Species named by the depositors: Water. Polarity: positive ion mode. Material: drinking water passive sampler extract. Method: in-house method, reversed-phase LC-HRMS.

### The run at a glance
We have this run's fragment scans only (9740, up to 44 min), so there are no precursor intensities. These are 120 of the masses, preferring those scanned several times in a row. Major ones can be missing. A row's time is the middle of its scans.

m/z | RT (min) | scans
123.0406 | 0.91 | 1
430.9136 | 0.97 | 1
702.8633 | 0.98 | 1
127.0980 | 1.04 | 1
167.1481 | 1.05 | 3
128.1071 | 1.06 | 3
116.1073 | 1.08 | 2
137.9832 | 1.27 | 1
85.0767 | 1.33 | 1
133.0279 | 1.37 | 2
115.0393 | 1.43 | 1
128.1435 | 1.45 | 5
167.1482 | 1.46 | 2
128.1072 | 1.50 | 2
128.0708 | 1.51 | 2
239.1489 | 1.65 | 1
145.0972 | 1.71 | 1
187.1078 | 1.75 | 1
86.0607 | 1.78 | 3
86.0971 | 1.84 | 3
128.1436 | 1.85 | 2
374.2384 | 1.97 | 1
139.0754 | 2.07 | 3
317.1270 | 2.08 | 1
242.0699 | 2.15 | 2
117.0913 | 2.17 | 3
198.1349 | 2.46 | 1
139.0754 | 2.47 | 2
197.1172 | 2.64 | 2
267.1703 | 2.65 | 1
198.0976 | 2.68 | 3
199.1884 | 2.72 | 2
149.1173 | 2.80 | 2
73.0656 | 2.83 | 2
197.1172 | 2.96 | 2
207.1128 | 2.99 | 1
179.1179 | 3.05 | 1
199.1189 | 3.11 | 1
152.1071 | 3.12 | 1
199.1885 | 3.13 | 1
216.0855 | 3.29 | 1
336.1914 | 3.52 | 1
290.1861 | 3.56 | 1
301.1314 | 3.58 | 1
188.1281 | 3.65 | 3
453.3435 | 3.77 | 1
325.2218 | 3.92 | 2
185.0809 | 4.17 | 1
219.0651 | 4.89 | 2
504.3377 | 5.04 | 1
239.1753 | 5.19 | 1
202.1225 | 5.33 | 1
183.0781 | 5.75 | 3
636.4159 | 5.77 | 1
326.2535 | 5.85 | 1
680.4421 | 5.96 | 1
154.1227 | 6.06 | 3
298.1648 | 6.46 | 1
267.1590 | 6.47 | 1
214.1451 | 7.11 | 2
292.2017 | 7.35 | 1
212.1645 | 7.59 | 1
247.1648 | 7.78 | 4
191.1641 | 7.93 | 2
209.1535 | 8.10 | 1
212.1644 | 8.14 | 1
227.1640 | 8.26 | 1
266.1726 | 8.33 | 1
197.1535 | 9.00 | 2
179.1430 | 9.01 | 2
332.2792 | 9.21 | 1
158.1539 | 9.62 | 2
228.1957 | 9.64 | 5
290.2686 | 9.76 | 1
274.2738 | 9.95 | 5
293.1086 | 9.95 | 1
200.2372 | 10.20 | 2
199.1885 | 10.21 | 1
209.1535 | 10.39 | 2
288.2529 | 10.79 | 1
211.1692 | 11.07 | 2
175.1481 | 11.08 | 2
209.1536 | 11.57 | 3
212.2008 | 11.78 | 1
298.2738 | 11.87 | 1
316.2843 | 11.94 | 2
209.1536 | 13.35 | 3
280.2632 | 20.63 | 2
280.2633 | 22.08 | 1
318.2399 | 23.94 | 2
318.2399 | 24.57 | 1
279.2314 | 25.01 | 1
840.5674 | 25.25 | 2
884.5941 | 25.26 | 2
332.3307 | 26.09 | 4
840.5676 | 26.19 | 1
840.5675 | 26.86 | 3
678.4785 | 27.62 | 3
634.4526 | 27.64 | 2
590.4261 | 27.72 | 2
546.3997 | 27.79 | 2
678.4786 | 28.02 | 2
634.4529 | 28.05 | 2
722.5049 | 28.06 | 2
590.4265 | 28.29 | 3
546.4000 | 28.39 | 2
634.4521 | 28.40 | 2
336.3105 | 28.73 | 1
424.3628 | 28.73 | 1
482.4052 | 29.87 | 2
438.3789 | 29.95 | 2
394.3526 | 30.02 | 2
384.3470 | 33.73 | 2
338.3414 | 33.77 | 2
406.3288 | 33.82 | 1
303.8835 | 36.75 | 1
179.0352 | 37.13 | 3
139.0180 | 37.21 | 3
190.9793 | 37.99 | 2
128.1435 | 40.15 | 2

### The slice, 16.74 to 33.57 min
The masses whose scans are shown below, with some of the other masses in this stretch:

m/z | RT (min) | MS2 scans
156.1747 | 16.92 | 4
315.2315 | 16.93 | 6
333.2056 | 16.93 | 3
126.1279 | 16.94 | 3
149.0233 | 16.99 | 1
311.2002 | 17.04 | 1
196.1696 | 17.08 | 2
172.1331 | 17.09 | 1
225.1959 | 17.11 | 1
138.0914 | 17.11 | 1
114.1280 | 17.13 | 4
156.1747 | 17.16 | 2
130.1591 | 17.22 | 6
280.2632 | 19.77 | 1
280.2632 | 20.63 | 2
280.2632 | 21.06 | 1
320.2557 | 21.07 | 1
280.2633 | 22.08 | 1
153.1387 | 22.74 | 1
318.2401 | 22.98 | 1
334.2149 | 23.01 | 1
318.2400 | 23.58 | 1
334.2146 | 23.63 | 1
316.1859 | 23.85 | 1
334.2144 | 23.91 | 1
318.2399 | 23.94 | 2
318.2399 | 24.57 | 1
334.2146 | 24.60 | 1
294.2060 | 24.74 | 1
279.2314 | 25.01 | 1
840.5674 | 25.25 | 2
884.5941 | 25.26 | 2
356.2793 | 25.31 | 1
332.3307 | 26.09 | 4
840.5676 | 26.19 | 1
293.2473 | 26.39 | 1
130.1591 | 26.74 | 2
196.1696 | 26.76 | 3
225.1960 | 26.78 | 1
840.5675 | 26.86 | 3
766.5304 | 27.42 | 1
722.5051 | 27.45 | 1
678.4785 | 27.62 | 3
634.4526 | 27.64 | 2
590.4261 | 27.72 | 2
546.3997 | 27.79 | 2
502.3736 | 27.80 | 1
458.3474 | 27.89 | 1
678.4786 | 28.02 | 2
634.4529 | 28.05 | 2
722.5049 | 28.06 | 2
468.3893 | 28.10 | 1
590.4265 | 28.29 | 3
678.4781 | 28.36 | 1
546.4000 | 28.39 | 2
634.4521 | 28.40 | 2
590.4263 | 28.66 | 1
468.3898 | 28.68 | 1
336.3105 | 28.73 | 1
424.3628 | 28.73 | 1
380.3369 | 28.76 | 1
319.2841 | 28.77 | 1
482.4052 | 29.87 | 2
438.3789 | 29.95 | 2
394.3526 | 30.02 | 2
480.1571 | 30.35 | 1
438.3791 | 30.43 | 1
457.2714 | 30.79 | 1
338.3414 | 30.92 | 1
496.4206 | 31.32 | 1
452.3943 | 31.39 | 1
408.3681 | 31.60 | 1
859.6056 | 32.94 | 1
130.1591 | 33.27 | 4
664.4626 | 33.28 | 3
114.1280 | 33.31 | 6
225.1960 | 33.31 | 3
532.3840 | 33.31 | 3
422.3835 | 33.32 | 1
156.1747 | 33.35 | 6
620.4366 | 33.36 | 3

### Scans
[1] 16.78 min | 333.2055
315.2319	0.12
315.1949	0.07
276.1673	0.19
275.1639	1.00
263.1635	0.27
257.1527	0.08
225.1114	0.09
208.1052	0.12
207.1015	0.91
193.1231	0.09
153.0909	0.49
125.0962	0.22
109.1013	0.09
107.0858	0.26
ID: [M+H]+ of C20H28O4; a weak lead is Cannabichromanon, CCCCCc1cc(O)c2c(c1)OC(C)(C)C(CCC(C)=O)C2=O or something close to it. (p = 0.52).
Possible structures for C20H28O4 [M+H]+ (probability):
  Cannabichromanon, CCCCCc1cc(O)c2c(c1)OC(C)(C)C(CCC(C)=O)C2=O, p=0.47
  none of these, p=0.53
Assigned peaks:
  315.1949 C20H27O3+
  275.1639 C17H23O3+
  263.1635 C16H23O3+
  257.1527 C17H21O2+
  225.1114 C12H17O4+
  207.1015 C12H15O3+
  193.1231 C12H17O2+
  153.0909 C9H13O2+
  125.0962 C8H13O+
  109.1013 C8H13+
  107.0858 C8H11+

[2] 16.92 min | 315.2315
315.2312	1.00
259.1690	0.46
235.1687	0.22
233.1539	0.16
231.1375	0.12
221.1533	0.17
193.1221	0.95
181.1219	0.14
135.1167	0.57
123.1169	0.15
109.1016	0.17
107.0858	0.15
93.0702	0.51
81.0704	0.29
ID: Ion C21H31O2+, likely [M+H]+ of C21H30O2; structure open. (p = 0.95).
Possible structures for C21H30O2 [M+H]+ (probability):
  delta9-Tetrahydrocannabinol, CCCCCc1cc(O)c2c(c1)OC(C)(C)C1CCC(C)=CC21, p=0.21
  Cannabidiol, C=C(C)C1CCC(C)=CC1c1c(O)cc(CCCCC)cc1O, p=0.19
  Isotetrahydrocannabinol, C=C(C)C1CCC2(C)CC1c1c(O)cc(CCCCC)cc1O2, p=0.04
  C=C(C)C1CCC=C(C)C1c1c(O)cc(CCCCC)cc1O, p=0.04
  CC=CC1CCC(C)=CC1c1c(O)cc(CCCCC)cc1O, p=0.04
  none of these, p=0.48
Assigned peaks:
  315.2312 C21H31O2+ (precursor)
  259.1690 C17H23O2+
  235.1687 C15H23O2+
  233.1539 C15H21O2+
  231.1375 C15H19O2+
  221.1533 C14H21O2+
  193.1221 C12H17O2+
  181.1219 C11H17O2+
  135.1167 C10H15+
  123.1169 C9H15+
  109.1016 C8H13+
  107.0858 C8H11+
  93.0702 C7H9+
  81.0704 C6H9+

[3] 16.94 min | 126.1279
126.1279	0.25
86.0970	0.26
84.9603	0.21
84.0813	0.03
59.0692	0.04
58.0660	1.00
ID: The ion is C8H16N+. May be an in-source fragment. (p = 0.98).
Assigned peaks:
  126.1279 C8H16N+ (precursor)
  86.0970 C5H12N+
  58.0660 C3H8N+

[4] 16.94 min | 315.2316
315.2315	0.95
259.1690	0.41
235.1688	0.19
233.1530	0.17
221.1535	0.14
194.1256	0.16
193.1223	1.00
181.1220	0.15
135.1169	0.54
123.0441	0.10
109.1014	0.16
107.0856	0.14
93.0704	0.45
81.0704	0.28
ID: Ion C21H31O2+, likely [M+H]+ of C21H30O2; structure open. (p = 0.95).
Possible structures for C21H30O2 [M+H]+ (probability):
  delta9-Tetrahydrocannabinol, CCCCCc1cc(O)c2c(c1)OC(C)(C)C1CCC(C)=CC21, p=0.21
  Cannabidiol, C=C(C)C1CCC(C)=CC1c1c(O)cc(CCCCC)cc1O, p=0.19
  Isotetrahydrocannabinol, C=C(C)C1CCC2(C)CC1c1c(O)cc(CCCCC)cc1O2, p=0.04
  C=C(C)C1CCC=C(C)C1c1c(O)cc(CCCCC)cc1O, p=0.04
  CC=CC1CCC(C)=CC1c1c(O)cc(CCCCC)cc1O, p=0.04
  none of these, p=0.48
Assigned peaks:
  315.2315 C21H31O2+ (precursor)
  259.1690 C17H23O2+
  235.1688 C15H23O2+
  233.1530 C15H21O2+
  221.1535 C14H21O2+
  193.1223 C12H17O2+
  181.1220 C11H17O2+
  135.1169 C10H15+
  123.0441 C7H7O2+
  109.1014 C8H13+
  107.0856 C8H11+
  93.0704 C7H9+
  81.0704 C6H9+

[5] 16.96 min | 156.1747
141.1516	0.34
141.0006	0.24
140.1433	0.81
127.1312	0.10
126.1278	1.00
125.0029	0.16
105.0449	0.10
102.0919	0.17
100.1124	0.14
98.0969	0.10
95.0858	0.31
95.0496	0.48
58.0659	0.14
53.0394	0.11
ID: The ion is C10H22N+. (p = 0.98).
Assigned peaks:
  140.1433 C9H18N+
  126.1278 C8H16N+
  100.1124 C6H14N+
  98.0969 C6H12N+
  58.0659 C3H8N+
  53.0394 C4H5+

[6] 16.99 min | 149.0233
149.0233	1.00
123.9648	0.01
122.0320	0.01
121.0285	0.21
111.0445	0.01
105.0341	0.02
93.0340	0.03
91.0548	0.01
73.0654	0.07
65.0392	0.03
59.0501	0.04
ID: The ion is C8H5O3+. May be an in-source fragment. (p = 1.00).
Assigned peaks:
  149.0233 C8H5O3+ (precursor)
  121.0285 C7H5O2+
  105.0341 C7H5O+
  93.0340 C6H5O+
  65.0392 C5H5+

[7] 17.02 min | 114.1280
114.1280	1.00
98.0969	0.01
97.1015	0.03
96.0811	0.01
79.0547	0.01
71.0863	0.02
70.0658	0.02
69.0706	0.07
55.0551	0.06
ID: Ion C7H16N+, likely [M+H]+ of C7H15N; structure open. (p = 0.99).
Possible structures for C7H15N [M+H]+ (probability):
  Azocane, C1CCCNCCC1, p=0.10
  2,6-Dimethylpiperidine, CC1CCCC(C)N1, p=0.04
  hept-6-en-1-amine, C=CCCCCCN, p=0.03
  N-ethenyl-3-methylbutan-1-amine, C=CNCCC(C)C, p=0.03
  none of these, p=0.80
Assigned peaks:
  114.1280 C7H16N+ (precursor)
  98.0969 C6H12N+
  97.1015 C7H13+
  71.0863 C5H11+
  70.0658 C4H8N+
  69.0706 C5H9+
  55.0551 C4H7+

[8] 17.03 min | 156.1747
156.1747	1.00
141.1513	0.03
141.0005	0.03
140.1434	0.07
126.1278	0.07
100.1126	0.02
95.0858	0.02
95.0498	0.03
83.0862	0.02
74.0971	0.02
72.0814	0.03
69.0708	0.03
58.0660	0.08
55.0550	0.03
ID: The ion is C10H22N+. (p = 1.00).
Possible structures for C10H22N [M]+ (probability):
  1,1,4,4-tetramethylazepan-1-ium, CC1(C)CCC[N+](C)(C)CC1, p=0.10
  1,1,2,2,3,3-hexamethylpyrrolidin-1-ium, CC1(C)CC[N+](C)(C)C1(C)C, p=0.04
  none of these, p=0.86
Assigned peaks:
  156.1747 C10H22N+ (precursor)
  140.1434 C9H18N+
  126.1278 C8H16N+
  100.1126 C6H14N+
  83.0862 C6H11+
  74.0971 C4H12N+
  72.0814 C4H10N+
  69.0708 C5H9+
  58.0660 C3H8N+
  55.0550 C4H7+

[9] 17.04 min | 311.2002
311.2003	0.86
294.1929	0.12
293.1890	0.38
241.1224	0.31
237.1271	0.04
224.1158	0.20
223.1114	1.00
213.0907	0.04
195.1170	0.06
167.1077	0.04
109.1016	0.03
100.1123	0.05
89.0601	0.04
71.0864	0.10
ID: Cannabinol, CCCCCc1cc(O)c2c(c1)OC(C)(C)c1ccc(C)cc1-2 or a close isomer (C21H26O2, [M+H]+). (p = 0.98). Likely class: Benzopyrans.
Possible structures for C21H26O2 [M+H]+ (probability):
  Cannabinol, CCCCCc1cc(O)c2c(c1)OC(C)(C)c1ccc(C)cc1-2, p=0.36
  Cannabinodiol, C=C(C)c1ccc(C)cc1-c1c(O)cc(CCCCC)cc1O, p=0.05
  6,6,10-trimethyl-3-pentylbenzo[c]chromen-1-ol, CCCCCc1cc(O)c2c(c1)OC(C)(C)c1cccc(C)c1-2, p=0.04
  none of these, p=0.55
Assigned peaks:
  311.2003 C21H27O2+ (precursor)
  241.1224 C16H17O2+
  237.1271 C17H17O+
  223.1114 C16H15O+
  213.0907 C14H13O2+
  195.1170 C15H15+
  71.0864 C5H11+

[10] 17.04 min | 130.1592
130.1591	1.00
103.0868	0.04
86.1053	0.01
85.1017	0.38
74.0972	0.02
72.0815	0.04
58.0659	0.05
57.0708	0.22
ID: The ion is C8H20N+. (p = 0.97).
Assigned peaks:
  130.1591 C8H20N+ (precursor)
  85.1017 C6H13+
  74.0972 C4H12N+
  72.0815 C4H10N+
  58.0659 C3H8N+
  57.0708 C4H9+

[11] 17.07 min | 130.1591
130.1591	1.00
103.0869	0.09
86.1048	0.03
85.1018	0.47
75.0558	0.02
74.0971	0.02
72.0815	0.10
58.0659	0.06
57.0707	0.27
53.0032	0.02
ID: The ion is C8H20N+. (p = 0.97). Likely class: Organonitrogen compounds.
Assigned peaks:
  130.1591 C8H20N+ (precursor)
  85.1018 C6H13+
  74.0971 C4H12N+
  72.0815 C4H10N+
  58.0659 C3H8N+
  57.0707 C4H9+

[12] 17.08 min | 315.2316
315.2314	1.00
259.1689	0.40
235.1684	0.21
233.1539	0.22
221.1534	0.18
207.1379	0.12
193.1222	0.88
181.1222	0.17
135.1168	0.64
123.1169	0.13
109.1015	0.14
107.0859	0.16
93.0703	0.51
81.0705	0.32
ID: Ion C21H31O2+, likely [M+H]+ of C21H30O2; structure open. (p = 0.95).
Possible structures for C21H30O2 [M+H]+ (probability):
  delta9-Tetrahydrocannabinol, CCCCCc1cc(O)c2c(c1)OC(C)(C)C1CCC(C)=CC21, p=0.21
  Cannabidiol, C=C(C)C1CCC(C)=CC1c1c(O)cc(CCCCC)cc1O, p=0.19
  Isotetrahydrocannabinol, C=C(C)C1CCC2(C)CC1c1c(O)cc(CCCCC)cc1O2, p=0.04
  C=C(C)C1CCC=C(C)C1c1c(O)cc(CCCCC)cc1O, p=0.04
  CC=CC1CCC(C)=CC1c1c(O)cc(CCCCC)cc1O, p=0.04
  none of these, p=0.48
Assigned peaks:
  315.2314 C21H31O2+ (precursor)
  259.1689 C17H23O2+
  235.1684 C15H23O2+
  233.1539 C15H21O2+
  221.1534 C14H21O2+
  207.1379 C13H19O2+
  193.1222 C12H17O2+
  181.1222 C11H17O2+
  135.1168 C10H15+
  123.1169 C9H15+
  109.1015 C8H13+
  107.0859 C8H11+
  93.0703 C7H9+
  81.0705 C6H9+

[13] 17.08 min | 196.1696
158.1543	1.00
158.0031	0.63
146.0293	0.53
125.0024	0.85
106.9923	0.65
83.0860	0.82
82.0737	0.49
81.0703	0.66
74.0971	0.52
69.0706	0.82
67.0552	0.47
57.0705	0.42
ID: The ion is C12H22NO+. (p = 0.98).
Assigned peaks:
  158.1543 C9H20NO+
  83.0860 C6H11+
  81.0703 C6H9+
  74.0971 C4H12N+
  69.0706 C5H9+
  67.0552 C5H7+
  57.0705 C4H9+

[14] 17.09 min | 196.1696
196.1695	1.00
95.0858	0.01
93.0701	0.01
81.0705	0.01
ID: The ion is C12H22NO+. (p = 0.99).
Assigned peaks:
  196.1695 C12H22NO+ (precursor)
  95.0858 C7H11+
  93.0701 C7H9+
  81.0705 C6H9+

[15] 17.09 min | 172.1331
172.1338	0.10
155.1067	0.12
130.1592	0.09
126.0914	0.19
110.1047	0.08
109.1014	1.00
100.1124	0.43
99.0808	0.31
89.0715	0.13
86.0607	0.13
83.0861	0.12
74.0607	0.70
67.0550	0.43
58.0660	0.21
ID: The ion is C9H18NO2+. (p = 1.00).
Assigned peaks:
  172.1338 C9H18NO2+ (precursor)
  155.1067 C9H15O2+
  109.1014 C8H13+
  99.0808 C6H11O+
  83.0861 C6H11+
  67.0550 C5H7+

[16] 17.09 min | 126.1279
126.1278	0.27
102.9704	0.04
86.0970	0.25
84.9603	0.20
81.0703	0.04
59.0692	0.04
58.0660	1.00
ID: The ion is C8H16N+. May be an in-source fragment. (p = 0.98).
Assigned peaks:
  126.1278 C8H16N+ (precursor)
  86.0970 C5H12N+
  58.0660 C3H8N+

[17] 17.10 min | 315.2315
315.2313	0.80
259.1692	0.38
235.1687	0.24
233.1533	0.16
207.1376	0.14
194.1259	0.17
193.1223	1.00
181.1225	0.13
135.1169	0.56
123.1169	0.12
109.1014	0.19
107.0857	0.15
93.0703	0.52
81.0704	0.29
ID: Ion C21H31O2+, likely [M+H]+ of C21H30O2; structure open. (p = 0.95).
Possible structures for C21H30O2 [M+H]+ (probability):
  delta9-Tetrahydrocannabinol, CCCCCc1cc(O)c2c(c1)OC(C)(C)C1CCC(C)=CC21, p=0.21
  Cannabidiol, C=C(C)C1CCC(C)=CC1c1c(O)cc(CCCCC)cc1O, p=0.19
  Isotetrahydrocannabinol, C=C(C)C1CCC2(C)CC1c1c(O)cc(CCCCC)cc1O2, p=0.04
  C=C(C)C1CCC=C(C)C1c1c(O)cc(CCCCC)cc1O, p=0.04
  CC=CC1CCC(C)=CC1c1c(O)cc(CCCCC)cc1O, p=0.04
  none of these, p=0.48
Assigned peaks:
  315.2313 C21H31O2+ (precursor)
  259.1692 C17H23O2+
  235.1687 C15H23O2+
  233.1533 C15H21O2+
  207.1376 C13H19O2+
  193.1223 C12H17O2+
  181.1225 C11H17O2+
  135.1169 C10H15+
  123.1169 C9H15+
  109.1014 C8H13+
  107.0857 C8H11+
  93.0703 C7H9+
  81.0704 C6H9+

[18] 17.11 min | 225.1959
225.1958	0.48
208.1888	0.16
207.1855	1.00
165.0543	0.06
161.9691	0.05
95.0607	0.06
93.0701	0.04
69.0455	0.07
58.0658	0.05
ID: Ion C13H25N2O+, likely [M+H]+ of C13H24N2O; structure open. (p = 0.96).
Possible structures for C13H24N2O [M+H]+ (probability):
  1-(1H-imidazol-2-yl)decan-1-ol, CCCCCCCCCC(O)c1ncc[nH]1, p=0.36
  1-(1H-imidazol-2-yl)decan-2-ol, CCCCCCCCC(O)Cc1ncc[nH]1, p=0.12
  CCCCCCCCCC(O)c1cnc[nH]1 (in silico), p=0.04
  none of these, p=0.48
Assigned peaks:
  225.1958 C13H25N2O+ (precursor)
  207.1855 C13H23N2+
  95.0607 C5H7N2+
  69.0455 C3H5N2+
  58.0658 C3H8N+

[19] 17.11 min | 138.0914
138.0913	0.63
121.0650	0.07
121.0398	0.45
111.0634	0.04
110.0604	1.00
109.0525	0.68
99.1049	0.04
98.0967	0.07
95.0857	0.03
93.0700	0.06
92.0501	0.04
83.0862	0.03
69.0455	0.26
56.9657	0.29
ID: Ion C8H12NO+, likely [M+H]+ of C8H11NO; structure open. (p = 0.95).
Possible structures for C8H11NO [M+H]+ (probability):
  4-(ethylamino)phenol, CCNc1ccc(O)cc1, p=0.15
  none of these, p=0.85
Assigned peaks:
  138.0913 C8H12NO+ (precursor)
  121.0650 C8H9O+
  110.0604 C6H8NO+
  109.0525 C6H7NO+•
  93.0700 C7H9+

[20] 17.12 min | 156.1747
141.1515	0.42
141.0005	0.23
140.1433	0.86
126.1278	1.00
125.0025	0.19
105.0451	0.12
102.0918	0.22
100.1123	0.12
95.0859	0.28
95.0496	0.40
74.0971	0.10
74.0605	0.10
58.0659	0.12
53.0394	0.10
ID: The ion is C10H22N+. (p = 0.98).
Assigned peaks:
  140.1433 C9H18N+
  126.1278 C8H16N+
  100.1123 C6H14N+
  74.0971 C4H12N+
  58.0659 C3H8N+
  53.0394 C4H5+

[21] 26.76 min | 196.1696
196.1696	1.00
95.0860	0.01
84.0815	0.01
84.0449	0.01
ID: The ion is C12H22NO+. (p = 0.99).
Assigned peaks:
  196.1696 C12H22NO+ (precursor)
  95.0860 C7H11+
  84.0815 C5H10N+
  84.0449 C4H6NO+

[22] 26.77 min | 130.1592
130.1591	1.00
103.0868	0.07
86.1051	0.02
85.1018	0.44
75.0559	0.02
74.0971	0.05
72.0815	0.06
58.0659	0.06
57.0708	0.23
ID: The ion is C8H20N+. (p = 0.97). Likely class: Organonitrogen compounds.
Assigned peaks:
  130.1591 C8H20N+ (precursor)
  85.1018 C6H13+
  74.0971 C4H12N+
  72.0815 C4H10N+
  58.0659 C3H8N+
  57.0708 C4H9+

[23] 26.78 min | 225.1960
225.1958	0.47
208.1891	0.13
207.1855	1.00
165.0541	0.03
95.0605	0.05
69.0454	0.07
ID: Ion C13H25N2O+, likely [M+H]+ of C13H24N2O; structure open. (p = 0.96).
Possible structures for C13H24N2O [M+H]+ (probability):
  1-(1H-imidazol-2-yl)decan-1-ol, CCCCCCCCCC(O)c1ncc[nH]1, p=0.36
  1-(1H-imidazol-2-yl)decan-2-ol, CCCCCCCCC(O)Cc1ncc[nH]1, p=0.12
  CCCCCCCCCC(O)c1cnc[nH]1 (in silico), p=0.04
  none of these, p=0.48
Assigned peaks:
  225.1958 C13H25N2O+ (precursor)
  207.1855 C13H23N2+
  95.0605 C5H7N2+
  69.0454 C3H5N2+

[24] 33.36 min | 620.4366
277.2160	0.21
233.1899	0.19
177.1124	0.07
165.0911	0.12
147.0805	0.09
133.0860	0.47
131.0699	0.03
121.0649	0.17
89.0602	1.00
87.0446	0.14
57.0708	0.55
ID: Ion C32H62NO10+, likely [M+NH4]+ of C32H58O10; structure open. (p = 0.98).
Possible structures for C32H58O10 [M+NH4]+ (probability):
  Igepal CA, CC(C)(C)CC(C)(C)c1ccc(OCCOCCOCCOCCOCCOCCOCCOCCOCCO)cc1, p=0.48
  CCCCCCCCc1ccc(OCCOCCOCCOCCOCCOCCOCCOCCOCCO)cc1, p=0.10
  none of these, p=0.42
Assigned peaks:
  277.2160 C18H29O2+
  233.1899 C16H25O+
  177.1124 C8H17O4+
  165.0911 C10H13O2+
  147.0805 C10H11O+
  133.0860 C6H13O3+
  121.0649 C8H9O+
  89.0602 C4H9O2+
  87.0446 C4H7O2+
  57.0708 C4H9+

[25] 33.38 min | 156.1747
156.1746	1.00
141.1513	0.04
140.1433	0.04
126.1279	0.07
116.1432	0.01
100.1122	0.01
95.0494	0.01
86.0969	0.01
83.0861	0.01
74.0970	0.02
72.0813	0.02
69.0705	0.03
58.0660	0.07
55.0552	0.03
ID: The ion is C10H22N+. (p = 1.00).
Possible structures for C10H22N [M]+ (probability):
  1,1,4,4-tetramethylazepan-1-ium, CC1(C)CCC[N+](C)(C)CC1, p=0.10
  1,1,2,2,3,3-hexamethylpyrrolidin-1-ium, CC1(C)CC[N+](C)(C)C1(C)C, p=0.04
  none of these, p=0.86
Assigned peaks:
  156.1746 C10H22N+ (precursor)
  140.1433 C9H18N+
  126.1279 C8H16N+
  116.1432 C7H18N+
  100.1122 C6H14N+
  86.0969 C5H12N+
  83.0861 C6H11+
  74.0970 C4H12N+
  72.0813 C4H10N+
  69.0705 C5H9+
  58.0660 C3H8N+
  55.0552 C4H7+

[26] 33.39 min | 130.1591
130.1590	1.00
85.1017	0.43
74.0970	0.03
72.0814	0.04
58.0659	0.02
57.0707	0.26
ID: The ion is C8H20N+. (p = 0.97). Likely class: Organonitrogen compounds. May be an in-source fragment.
Assigned peaks:
  130.1590 C8H20N+ (precursor)
  85.1017 C6H13+
  74.0970 C4H12N+
  72.0814 C4H10N+
  58.0659 C3H8N+
  57.0707 C4H9+

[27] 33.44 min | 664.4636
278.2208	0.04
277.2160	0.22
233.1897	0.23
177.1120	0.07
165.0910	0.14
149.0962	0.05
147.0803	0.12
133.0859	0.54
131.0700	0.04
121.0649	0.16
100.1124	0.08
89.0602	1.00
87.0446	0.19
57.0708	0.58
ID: Ion C34H66NO11+, likely [M+NH4]+ of C34H62O11; structure open. (p = 0.98).
Possible structures for C34H62O11 [M+NH4]+ (probability):
  Oxtoxynol-10, CC(C)(C)CC(C)(C)c1ccc(OCCOCCOCCOCCOCCOCCOCCOCCOCCOCCO)cc1, p=0.48
  CCCCCCCCc1ccc(OCCOCCOCCOCCOCCOCCOCCOCCOCCOCCO)cc1, p=0.10
  none of these, p=0.42
Assigned peaks:
  277.2160 C18H29O2+
  233.1897 C16H25O+
  177.1120 C8H17O4+
  165.0910 C10H13O2+
  149.0962 C10H13O+
  147.0803 C10H11O+
  133.0859 C6H13O3+
  131.0700 C6H11O3+
  121.0649 C8H9O+
  89.0602 C4H9O2+
  87.0446 C4H7O2+
  57.0708 C4H9+

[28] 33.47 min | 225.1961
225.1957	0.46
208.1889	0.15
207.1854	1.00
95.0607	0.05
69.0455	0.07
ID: Ion C13H25N2O+, likely [M+H]+ of C13H24N2O; structure open. (p = 0.95).
Possible structures for C13H24N2O [M+H]+ (probability):
  1-(1H-imidazol-2-yl)decan-1-ol, CCCCCCCCCC(O)c1ncc[nH]1, p=0.36
  1-(1H-imidazol-2-yl)decan-2-ol, CCCCCCCCC(O)Cc1ncc[nH]1, p=0.12
  CCCCCCCCCC(O)c1cnc[nH]1 (in silico), p=0.04
  none of these, p=0.48
Assigned peaks:
  225.1957 C13H25N2O+ (precursor)
  207.1854 C13H23N2+
  95.0607 C5H7N2+
  69.0455 C3H5N2+

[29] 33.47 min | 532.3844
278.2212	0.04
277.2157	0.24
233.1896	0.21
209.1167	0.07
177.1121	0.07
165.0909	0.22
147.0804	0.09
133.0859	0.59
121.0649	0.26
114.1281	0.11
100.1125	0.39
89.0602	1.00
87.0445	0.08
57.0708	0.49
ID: The ion is C28H54NO8+. (p = 1.00). Likely class: Benzene and substituted derivatives.
Assigned peaks:
  277.2157 C18H29O2+
  233.1896 C16H25O+
  209.1167 C12H17O3+
  165.0909 C10H13O2+
  147.0804 C10H11O+
  121.0649 C8H9O+
  87.0445 C4H7O2+
  57.0708 C4H9+

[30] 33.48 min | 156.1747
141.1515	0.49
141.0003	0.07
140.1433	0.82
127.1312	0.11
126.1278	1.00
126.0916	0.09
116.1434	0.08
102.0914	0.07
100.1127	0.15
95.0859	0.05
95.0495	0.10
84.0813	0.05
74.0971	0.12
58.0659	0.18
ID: The ion is C10H22N+. (p = 1.00).
Possible structures for C10H22N [M]+ (probability):
  1,1,4,4-tetramethylazepan-1-ium, CC1(C)CCC[N+](C)(C)CC1, p=0.09
  1,1,2,2,3,3-hexamethylpyrrolidin-1-ium, CC1(C)CC[N+](C)(C)C1(C)C, p=0.04
  none of these, p=0.87
Assigned peaks:
  140.1433 C9H18N+
  126.1278 C8H16N+
  116.1434 C7H18N+
  100.1127 C6H14N+
  84.0813 C5H10N+
  74.0971 C4H12N+
  58.0659 C3H8N+

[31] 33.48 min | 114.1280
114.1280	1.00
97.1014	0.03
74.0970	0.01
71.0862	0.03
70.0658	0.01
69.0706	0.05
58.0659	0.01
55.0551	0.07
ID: Ion C7H16N+, likely [M+H]+ of C7H15N; structure open. (p = 0.99).
Possible structures for C7H15N [M+H]+ (probability):
  Azocane, C1CCCNCCC1, p=0.10
  2,6-Dimethylpiperidine, CC1CCCC(C)N1, p=0.04
  hept-6-en-1-amine, C=CCCCCCN, p=0.03
  N-ethenyl-3-methylbutan-1-amine, C=CNCCC(C)C, p=0.03
  none of these, p=0.80
Assigned peaks:
  114.1280 C7H16N+ (precursor)
  97.1014 C7H13+
  74.0970 C4H12N+
  71.0862 C5H11+
  70.0658 C4H8N+
  69.0706 C5H9+
  58.0659 C3H8N+
  55.0551 C4H7+

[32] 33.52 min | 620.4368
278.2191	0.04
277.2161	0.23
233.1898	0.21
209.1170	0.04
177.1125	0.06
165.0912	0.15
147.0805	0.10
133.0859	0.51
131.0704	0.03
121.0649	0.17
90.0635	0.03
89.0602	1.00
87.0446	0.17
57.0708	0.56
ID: Ion C32H62NO10+, likely [M+NH4]+ of C32H58O10; structure open. (p = 0.98).
Possible structures for C32H58O10 [M+NH4]+ (probability):
  Igepal CA, CC(C)(C)CC(C)(C)c1ccc(OCCOCCOCCOCCOCCOCCOCCOCCOCCO)cc1, p=0.48
  CCCCCCCCc1ccc(OCCOCCOCCOCCOCCOCCOCCOCCOCCO)cc1, p=0.10
  none of these, p=0.42
Assigned peaks:
  277.2161 C18H29O2+
  233.1898 C16H25O+
  177.1125 C8H17O4+
  165.0912 C10H13O2+
  147.0805 C10H11O+
  133.0859 C6H13O3+
  121.0649 C8H9O+
  89.0602 C4H9O2+
  87.0446 C4H7O2+
  57.0708 C4H9+

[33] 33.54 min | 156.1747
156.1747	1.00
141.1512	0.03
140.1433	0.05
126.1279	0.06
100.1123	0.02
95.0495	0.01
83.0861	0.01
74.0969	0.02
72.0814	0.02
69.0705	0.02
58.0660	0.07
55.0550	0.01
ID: The ion is C10H22N+. (p = 1.00).
Possible structures for C10H22N [M]+ (probability):
  1,1,4,4-tetramethylazepan-1-ium, CC1(C)CCC[N+](C)(C)CC1, p=0.10
  1,1,2,2,3,3-hexamethylpyrrolidin-1-ium, CC1(C)CC[N+](C)(C)C1(C)C, p=0.04
  none of these, p=0.86
Assigned peaks:
  156.1747 C10H22N+ (precursor)
  140.1433 C9H18N+
  126.1279 C8H16N+
  100.1123 C6H14N+
  83.0861 C6H11+
  74.0969 C4H12N+
  72.0814 C4H10N+
  69.0705 C5H9+
  58.0660 C3H8N+
  55.0550 C4H7+

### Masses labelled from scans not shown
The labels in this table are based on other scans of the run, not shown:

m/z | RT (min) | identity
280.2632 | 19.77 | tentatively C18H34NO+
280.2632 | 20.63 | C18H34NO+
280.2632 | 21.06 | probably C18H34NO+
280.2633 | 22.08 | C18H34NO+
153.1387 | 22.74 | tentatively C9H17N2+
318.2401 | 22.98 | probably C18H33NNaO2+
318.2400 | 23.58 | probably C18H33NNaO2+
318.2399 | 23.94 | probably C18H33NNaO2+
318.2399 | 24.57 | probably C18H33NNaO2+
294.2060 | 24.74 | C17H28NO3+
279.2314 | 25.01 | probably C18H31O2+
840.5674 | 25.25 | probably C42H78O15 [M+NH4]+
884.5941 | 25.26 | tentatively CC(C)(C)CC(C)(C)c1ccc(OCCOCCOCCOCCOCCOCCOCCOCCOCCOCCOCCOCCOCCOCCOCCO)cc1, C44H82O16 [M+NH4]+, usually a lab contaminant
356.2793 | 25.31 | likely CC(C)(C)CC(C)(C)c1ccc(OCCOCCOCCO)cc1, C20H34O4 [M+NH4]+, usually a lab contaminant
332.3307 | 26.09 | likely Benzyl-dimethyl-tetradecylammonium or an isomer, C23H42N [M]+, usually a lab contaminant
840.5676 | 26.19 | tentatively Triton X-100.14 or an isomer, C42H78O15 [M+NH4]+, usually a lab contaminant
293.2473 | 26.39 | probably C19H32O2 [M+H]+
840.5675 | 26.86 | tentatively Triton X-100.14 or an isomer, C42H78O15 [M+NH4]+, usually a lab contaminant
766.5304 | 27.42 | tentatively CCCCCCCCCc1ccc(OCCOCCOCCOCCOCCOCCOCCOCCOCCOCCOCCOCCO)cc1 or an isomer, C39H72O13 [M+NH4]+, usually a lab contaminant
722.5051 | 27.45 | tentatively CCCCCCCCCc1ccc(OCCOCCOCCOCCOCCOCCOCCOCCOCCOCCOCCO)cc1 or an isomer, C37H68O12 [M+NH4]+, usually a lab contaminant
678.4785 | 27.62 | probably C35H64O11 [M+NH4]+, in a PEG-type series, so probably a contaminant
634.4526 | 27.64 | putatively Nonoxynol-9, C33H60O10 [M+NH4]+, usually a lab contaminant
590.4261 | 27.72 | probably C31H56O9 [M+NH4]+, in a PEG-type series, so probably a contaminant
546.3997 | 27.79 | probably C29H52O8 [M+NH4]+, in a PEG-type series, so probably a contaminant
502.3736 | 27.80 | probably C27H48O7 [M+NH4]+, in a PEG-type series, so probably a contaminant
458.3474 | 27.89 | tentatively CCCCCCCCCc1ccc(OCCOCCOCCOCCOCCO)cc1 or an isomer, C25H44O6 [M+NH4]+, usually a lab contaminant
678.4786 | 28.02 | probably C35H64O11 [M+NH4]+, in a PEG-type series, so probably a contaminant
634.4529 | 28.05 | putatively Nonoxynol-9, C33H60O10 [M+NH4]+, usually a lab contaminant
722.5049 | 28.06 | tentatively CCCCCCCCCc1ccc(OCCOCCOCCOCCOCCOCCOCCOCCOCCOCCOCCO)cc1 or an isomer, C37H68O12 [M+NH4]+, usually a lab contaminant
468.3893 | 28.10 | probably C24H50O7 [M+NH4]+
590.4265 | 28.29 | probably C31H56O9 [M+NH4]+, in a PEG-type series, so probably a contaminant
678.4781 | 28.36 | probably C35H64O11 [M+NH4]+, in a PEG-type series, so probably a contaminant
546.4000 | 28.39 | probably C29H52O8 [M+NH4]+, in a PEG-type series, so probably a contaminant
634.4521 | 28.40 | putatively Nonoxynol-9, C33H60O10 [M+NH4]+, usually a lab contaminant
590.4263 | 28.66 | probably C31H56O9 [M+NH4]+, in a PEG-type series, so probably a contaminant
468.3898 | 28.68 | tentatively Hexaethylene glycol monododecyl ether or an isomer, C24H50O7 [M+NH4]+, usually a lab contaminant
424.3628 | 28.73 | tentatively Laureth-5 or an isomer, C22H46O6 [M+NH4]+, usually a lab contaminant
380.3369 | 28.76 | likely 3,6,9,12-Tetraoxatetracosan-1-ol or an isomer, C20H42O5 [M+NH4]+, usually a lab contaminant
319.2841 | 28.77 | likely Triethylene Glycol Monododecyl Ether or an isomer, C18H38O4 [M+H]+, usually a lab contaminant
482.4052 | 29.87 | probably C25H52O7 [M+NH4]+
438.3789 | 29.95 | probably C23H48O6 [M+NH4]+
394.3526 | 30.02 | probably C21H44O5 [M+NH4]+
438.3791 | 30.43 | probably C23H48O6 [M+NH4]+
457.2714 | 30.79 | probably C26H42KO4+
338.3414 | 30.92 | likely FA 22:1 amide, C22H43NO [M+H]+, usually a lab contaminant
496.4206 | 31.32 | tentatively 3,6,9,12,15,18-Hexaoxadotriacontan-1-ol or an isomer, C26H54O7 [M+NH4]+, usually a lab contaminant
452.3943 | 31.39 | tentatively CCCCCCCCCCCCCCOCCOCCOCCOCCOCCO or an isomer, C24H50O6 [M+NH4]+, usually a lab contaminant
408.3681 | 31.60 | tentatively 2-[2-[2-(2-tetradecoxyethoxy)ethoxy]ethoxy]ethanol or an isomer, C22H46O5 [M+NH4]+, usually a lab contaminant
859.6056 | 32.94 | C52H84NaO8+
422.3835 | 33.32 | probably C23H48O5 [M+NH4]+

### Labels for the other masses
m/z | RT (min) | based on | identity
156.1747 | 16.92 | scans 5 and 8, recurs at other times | C10H22N+ (perhaps background, or a peak's tail)
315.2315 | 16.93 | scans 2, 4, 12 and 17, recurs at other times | probably C21H30O2 [M+H]+ (perhaps background, or a peak's tail)
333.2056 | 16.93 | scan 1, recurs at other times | tentatively Cannabichromanon or an isomer, C20H28O4 [M+H]+ (perhaps background, or a peak's tail)
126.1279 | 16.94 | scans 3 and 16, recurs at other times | probably C8H16N+ (perhaps background, or a peak's tail)
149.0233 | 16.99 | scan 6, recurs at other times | C8H5O3+ (perhaps background, or a peak's tail)
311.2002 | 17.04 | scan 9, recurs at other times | Cannabinol or an isomer, C21H26O2 [M+H]+ (perhaps background, or a peak's tail)
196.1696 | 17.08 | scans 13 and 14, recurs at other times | C12H22NO+ (perhaps background, or a peak's tail)
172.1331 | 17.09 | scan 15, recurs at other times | C9H18NO2+ (perhaps background, or a peak's tail)
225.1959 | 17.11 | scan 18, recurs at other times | probably C13H24N2O [M+H]+ (perhaps background, or a peak's tail)
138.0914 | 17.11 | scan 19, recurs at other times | probably C8H11NO [M+H]+ (perhaps background, or a peak's tail)
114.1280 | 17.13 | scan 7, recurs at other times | probably C7H15N [M+H]+ (perhaps background, or a peak's tail)
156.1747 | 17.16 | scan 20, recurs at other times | C10H22N+ (perhaps background, or a peak's tail)
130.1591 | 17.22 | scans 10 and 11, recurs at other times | C8H20N+ (perhaps background, or a peak's tail)
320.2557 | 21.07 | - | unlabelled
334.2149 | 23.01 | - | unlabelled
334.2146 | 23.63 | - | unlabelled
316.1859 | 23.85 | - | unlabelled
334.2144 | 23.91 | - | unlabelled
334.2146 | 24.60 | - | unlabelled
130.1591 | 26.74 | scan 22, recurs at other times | C8H20N+ (perhaps background, or a peak's tail)
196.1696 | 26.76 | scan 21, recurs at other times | C12H22NO+ (perhaps background, or a peak's tail)
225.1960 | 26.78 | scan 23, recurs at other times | probably C13H24N2O [M+H]+ (perhaps background, or a peak's tail)
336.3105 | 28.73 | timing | probably [M+NH4]+ of the molecule that gives 319.2841 (likely Triethylene Glycol Monododecyl Ether or an isomer), usually a lab contaminant
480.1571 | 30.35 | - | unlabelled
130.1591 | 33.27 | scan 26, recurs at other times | C8H20N+ (perhaps background, or a peak's tail)
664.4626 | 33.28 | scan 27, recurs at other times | probably C34H62O11 [M+NH4]+ (perhaps background, or a peak's tail)
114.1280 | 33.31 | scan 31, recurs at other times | probably C7H15N [M+H]+ (perhaps background, or a peak's tail)
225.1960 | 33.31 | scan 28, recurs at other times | probably C13H24N2O [M+H]+ (perhaps background, or a peak's tail)
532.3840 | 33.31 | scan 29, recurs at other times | C28H54NO8+ (perhaps background, or a peak's tail)
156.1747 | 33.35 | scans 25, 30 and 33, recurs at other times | C10H22N+ (perhaps background, or a peak's tail)
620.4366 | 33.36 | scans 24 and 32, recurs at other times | probably C32H58O10 [M+NH4]+ (perhaps background, or a peak's tail)

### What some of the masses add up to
- At 28.77 min, 2 masses probably come from one molecule, likely Triethylene Glycol Monododecyl Ether or an isomer (C18H38O4), usually a lab contaminant: 319.2841 [M+H]+ and 336.3105 [M+NH4]+.